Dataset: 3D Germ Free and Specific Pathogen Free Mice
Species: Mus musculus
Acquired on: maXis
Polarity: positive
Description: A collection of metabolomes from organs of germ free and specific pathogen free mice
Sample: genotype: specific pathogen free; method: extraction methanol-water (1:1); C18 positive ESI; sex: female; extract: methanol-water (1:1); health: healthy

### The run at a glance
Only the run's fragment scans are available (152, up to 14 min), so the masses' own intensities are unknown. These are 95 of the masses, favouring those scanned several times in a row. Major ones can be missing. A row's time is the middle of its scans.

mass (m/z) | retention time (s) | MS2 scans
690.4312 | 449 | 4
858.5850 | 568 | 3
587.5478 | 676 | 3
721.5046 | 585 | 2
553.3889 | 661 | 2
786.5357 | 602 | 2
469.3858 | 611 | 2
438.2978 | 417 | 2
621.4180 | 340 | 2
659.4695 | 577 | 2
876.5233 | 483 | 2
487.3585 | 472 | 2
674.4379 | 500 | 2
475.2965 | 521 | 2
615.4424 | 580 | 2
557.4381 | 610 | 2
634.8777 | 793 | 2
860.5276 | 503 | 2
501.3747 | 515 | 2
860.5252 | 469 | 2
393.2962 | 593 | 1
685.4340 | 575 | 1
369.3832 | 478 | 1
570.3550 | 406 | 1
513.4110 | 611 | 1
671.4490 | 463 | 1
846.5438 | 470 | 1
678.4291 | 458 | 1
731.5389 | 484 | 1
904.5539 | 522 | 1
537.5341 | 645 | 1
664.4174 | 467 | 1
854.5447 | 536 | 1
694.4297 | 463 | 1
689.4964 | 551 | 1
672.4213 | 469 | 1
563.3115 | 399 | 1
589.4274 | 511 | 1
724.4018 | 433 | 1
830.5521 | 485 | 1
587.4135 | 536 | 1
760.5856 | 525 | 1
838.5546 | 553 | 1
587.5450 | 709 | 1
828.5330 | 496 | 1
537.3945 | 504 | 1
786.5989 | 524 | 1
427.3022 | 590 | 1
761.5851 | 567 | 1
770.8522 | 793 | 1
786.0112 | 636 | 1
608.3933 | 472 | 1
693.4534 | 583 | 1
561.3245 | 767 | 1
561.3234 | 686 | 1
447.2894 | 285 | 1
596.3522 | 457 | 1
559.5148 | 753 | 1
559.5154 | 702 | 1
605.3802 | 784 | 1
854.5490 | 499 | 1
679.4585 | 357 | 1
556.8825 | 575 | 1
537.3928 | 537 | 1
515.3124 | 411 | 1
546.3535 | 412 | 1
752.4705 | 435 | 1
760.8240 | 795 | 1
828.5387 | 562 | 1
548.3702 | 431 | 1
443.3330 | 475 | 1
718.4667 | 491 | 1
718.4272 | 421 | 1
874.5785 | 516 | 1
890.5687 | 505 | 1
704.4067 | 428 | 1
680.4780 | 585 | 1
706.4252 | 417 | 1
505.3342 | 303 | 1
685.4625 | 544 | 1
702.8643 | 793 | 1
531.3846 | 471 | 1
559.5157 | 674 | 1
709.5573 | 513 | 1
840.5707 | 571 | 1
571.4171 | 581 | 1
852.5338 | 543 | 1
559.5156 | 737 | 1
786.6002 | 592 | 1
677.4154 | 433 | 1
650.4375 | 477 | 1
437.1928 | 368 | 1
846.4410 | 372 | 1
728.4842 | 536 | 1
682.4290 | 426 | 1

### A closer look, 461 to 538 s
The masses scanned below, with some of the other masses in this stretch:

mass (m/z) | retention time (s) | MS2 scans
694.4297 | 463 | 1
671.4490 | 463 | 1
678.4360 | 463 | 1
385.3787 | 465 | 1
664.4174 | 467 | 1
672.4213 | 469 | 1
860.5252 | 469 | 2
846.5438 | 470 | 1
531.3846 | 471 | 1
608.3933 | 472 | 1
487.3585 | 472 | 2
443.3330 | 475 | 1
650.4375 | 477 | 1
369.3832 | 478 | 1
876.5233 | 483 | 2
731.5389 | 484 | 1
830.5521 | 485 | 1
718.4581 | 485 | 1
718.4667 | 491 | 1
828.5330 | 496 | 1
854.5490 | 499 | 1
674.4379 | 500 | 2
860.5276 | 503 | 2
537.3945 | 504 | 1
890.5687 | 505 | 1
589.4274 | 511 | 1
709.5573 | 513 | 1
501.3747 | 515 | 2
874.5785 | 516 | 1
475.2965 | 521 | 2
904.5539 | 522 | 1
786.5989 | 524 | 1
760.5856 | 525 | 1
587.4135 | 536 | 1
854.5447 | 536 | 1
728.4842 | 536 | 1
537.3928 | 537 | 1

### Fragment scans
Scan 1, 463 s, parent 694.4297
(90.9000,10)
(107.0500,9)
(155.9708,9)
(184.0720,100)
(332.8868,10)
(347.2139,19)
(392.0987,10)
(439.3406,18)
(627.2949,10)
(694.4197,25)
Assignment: Fragments with one fitting formula: 107.0500 C7H7O+.

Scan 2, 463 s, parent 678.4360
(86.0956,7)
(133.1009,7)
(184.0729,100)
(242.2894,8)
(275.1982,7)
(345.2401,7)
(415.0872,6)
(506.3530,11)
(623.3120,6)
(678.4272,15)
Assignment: Fragments with one fitting formula: 133.1009 C10H13+, 86.0956 C5H12N+.

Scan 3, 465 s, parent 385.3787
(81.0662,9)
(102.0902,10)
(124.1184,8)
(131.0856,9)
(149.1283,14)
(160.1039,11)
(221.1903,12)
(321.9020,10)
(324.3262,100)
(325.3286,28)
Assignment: Tentative composition C23H49N2O2+.
Chance of each structure for C23H48N2O2 [M+H]+:
  N,N-dimethyl-3-(octadecanoylamino)propan-1-amine oxide, CCCCCCCCCCCCCCCCCC(=O)NCCC[N+](C)(C)[O-] 13%
  N-[3-(2-hydroxyethylamino)propyl]octadecanamide, CCCCCCCCCCCCCCCCCC(=O)NCCCNCCO 4%
  not listed 83%
Peaks:
  131.0856 = C10H11+
  149.1283 = C6H17N2O2+
  324.3262 = C21H42NO+ (loss of C2H7NO)

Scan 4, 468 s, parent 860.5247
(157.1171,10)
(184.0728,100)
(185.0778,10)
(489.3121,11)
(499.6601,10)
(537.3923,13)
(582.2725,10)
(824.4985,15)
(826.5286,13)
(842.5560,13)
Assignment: Tentative composition C44H79NO13P+. This scan alone may not settle the call.
Peaks:
  489.3121 = C29H46O4P+
  537.3923 = C28H58O7P+

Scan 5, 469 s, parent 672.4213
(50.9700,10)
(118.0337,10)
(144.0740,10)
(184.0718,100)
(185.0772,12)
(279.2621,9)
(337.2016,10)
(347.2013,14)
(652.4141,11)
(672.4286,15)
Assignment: Tentative composition C33H64NNaO9P+. This scan alone may not settle the call.

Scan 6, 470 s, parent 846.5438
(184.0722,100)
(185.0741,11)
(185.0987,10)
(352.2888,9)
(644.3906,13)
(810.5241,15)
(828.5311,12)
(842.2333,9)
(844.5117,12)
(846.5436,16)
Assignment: Tentative composition C44H81NO12P+. This scan alone may not settle the call.
Chance of each structure for C44H80NO12P [M+H]+:
  CCCCCCCCCCCCCCCC(=O)OCC(COP(=O)([O-])OCC[N+](C)(C)C)OC(=O)CCCC=CCC1C2CC(OO2)C1C=CC(CCCCC)OO 5%
  CCC=CCC(O)C=CC1OC(O)CC(O)C1CC=CCCCC(=O)OC(COC(=O)CCCCCCCCCCCCCCC)COP(=O)([O-])OCC[N+](C)(C)C 4%
  CCCCCCC=CCCCCCCCC(=O)OC(COC(=O)CCCCC(=O)CC1C(O)CC(O)C1C=CC(O)CCCCC)COP(=O)([O-])OCC[N+](C)(C)C 3%
  not listed 88%
Peaks:
  644.3906 = C33H59NO9P+
  810.5241 = C44H77NO10P+ (loss of 2 H2O)
  846.5436 = precursor

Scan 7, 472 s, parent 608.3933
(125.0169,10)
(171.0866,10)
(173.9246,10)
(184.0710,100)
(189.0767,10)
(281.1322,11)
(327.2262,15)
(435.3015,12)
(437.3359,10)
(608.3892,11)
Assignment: Tentative composition C30H59NO9P+. This scan alone may not settle the call.

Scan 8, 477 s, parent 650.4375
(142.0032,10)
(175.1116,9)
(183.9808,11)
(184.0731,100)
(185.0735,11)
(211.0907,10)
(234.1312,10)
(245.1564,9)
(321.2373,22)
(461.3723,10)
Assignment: Likely the lipid PC 25:1;O (C33H64NO9P, [M+H]+).
Peaks:
  175.1116 = C12H15O+

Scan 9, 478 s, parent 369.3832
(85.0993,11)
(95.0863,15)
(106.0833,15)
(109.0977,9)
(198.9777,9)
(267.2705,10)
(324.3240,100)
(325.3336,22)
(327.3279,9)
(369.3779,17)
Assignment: C23H49N2O+; most likely C23H48N2O as [M+H]+. No structure assigned. Likely class: Fatty Acyls.
Chance of each structure for C23H48N2O [M+H]+:
  Stearamidopropyl dimethylamine, CCCCCCCCCCCCCCCCCC(=O)NCCCN(C)C 46%
  N-[3-(dimethylamino)propyl]-16-methylheptadecanamide, CC(C)CCCCCCCCCCCCCCC(=O)NCCCN(C)C 11%
  not listed 43%
Peaks:
  95.0863 = C7H11+
  324.3240 = C21H42NO+ (loss of C2H7N)

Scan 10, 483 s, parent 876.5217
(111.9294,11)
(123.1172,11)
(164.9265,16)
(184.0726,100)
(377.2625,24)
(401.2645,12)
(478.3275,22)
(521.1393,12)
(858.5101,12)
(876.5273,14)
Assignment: Mass differences fit H2O to 858.5101. Fragments with one fitting formula: 123.1172 C9H15+.

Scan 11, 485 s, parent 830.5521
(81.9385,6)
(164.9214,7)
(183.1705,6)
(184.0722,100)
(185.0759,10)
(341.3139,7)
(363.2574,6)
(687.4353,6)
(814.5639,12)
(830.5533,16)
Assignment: Tentative composition C44H81NO11P+. Likely class: Glycerophospholipids.

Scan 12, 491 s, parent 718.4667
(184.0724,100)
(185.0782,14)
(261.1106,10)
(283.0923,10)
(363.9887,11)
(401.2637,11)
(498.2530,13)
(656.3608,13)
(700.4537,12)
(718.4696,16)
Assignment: A weak lead: PS 31:2, C37H68NO10P, [M+H]+. This scan alone may not settle the call.
Peaks:
  283.0923 = C10H20O7P+
  401.2637 = C18H42O7P+
  700.4537 = C37H67NO9P+ (loss of H2O)
  718.4696 = precursor

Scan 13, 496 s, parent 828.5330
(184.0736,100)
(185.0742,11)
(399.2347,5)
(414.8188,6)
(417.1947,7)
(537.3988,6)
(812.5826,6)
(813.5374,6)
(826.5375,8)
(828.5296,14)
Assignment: Tentative composition C44H79NO11P+. This scan alone may not settle the call.
Chance of each structure for C44H78NO11P [M+H]+:
  CCCCCC=CCC1C(=CC2OC2CCCC(=O)OC(COC(=O)CCCCCCCCCCCCCCC)COP(=O)([O-])OCC[N+](C)(C)C)C(=O)CC1O 27%
  not listed 73%

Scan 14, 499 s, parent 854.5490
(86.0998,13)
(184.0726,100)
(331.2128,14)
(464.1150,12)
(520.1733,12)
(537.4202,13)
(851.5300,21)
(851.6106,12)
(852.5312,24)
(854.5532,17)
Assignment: Tentative composition C46H81NO11P+. This scan alone may not settle the call.
Peaks:
  331.2128 = C17H31O6+
  854.5532 = precursor

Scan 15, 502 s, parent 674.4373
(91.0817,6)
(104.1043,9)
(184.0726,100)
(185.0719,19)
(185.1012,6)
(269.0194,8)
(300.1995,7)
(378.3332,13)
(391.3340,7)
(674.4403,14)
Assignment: Tentative composition C35H65NO9P+.
Peaks:
  269.0194 = C11H10O6P+
  391.3340 = C22H48O3P+
  674.4403 = precursor

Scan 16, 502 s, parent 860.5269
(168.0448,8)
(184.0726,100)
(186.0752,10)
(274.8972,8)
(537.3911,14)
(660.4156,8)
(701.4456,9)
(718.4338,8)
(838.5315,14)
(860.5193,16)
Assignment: Tentative composition C44H79NO13P+.
Peaks:
  168.0448 = C11H6NO+
  537.3911 = C28H58O7P+
  860.5193 = precursor

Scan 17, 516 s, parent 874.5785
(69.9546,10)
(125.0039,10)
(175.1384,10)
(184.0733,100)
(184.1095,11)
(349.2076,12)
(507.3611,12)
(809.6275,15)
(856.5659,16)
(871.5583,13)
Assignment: C46H85NO12P+; most likely C46H84NO12P as [M+H]+. No structure assigned.
Chance of each structure for C46H84NO12P [M+H]+:
  CCCCCCCCC=CCCCCCCCC(=O)OCC(COP(=O)([O-])OCC[N+](C)(C)C)OC(=O)CCCC=CCC1C(O)CC(O)OC1C=CC(O)CCCCC 6%
  CCCCCCCCCCCCCCCCCC(=O)OCC(COP(=O)([O-])OCC[N+](C)(C)C)OC(=O)CCCC=CCC1C2CC(OO2)C1C=CC(CCCCC)OO 4%
  not listed 90%
Peaks:
  184.1095 = C6H19NO3P+
  507.3611 = C30H52O4P+
  856.5659 = C46H83NO11P+ (loss of H2O)

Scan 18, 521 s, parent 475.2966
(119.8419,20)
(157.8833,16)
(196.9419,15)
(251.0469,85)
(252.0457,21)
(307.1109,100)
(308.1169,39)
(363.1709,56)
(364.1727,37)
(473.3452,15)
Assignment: C28H44O4P+; most likely C28H43O4P as [M+H]+. No structure assigned.

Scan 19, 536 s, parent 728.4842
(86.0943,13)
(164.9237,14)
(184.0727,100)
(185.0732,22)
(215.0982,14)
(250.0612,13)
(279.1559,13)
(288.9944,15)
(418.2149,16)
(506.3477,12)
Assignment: Tentative composition C39H71NO9P+. This scan alone may not settle the call.
Peaks:
  506.3477 = C29H48NO6+

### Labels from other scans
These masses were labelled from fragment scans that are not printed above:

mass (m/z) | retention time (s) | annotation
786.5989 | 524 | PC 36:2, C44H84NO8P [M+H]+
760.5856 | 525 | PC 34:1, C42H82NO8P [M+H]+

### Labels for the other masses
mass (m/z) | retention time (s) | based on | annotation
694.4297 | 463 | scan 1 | not assigned
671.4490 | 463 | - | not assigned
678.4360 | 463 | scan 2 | not assigned
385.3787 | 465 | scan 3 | tentatively C23H49N2O2+
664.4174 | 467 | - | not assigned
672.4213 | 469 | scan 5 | tentatively C33H64NNaO9P+
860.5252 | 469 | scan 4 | tentatively C44H79NO13P+
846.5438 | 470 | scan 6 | tentatively C44H81NO12P+
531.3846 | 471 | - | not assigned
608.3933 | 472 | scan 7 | tentatively C30H59NO9P+
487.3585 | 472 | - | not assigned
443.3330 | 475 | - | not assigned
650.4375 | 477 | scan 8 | likely PC 25:1;O, C33H64NO9P [M+H]+
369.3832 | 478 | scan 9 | probably C23H48N2O [M+H]+
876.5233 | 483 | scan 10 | not assigned
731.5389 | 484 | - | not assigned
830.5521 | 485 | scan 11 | tentatively C44H81NO11P+
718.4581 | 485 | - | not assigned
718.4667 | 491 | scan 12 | tentatively PS 31:2, C37H68NO10P [M+H]+
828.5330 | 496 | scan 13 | tentatively C44H79NO11P+
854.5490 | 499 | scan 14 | tentatively C46H81NO11P+
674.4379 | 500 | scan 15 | tentatively C35H65NO9P+
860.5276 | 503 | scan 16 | tentatively C44H79NO13P+
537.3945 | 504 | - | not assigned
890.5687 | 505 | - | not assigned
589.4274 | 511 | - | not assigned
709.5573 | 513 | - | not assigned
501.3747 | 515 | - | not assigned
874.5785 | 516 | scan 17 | probably C46H84NO12P [M+H]+
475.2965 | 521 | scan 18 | probably C28H43O4P [M+H]+
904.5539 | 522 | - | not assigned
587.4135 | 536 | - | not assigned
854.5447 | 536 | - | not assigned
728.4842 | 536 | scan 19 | tentatively C39H71NO9P+
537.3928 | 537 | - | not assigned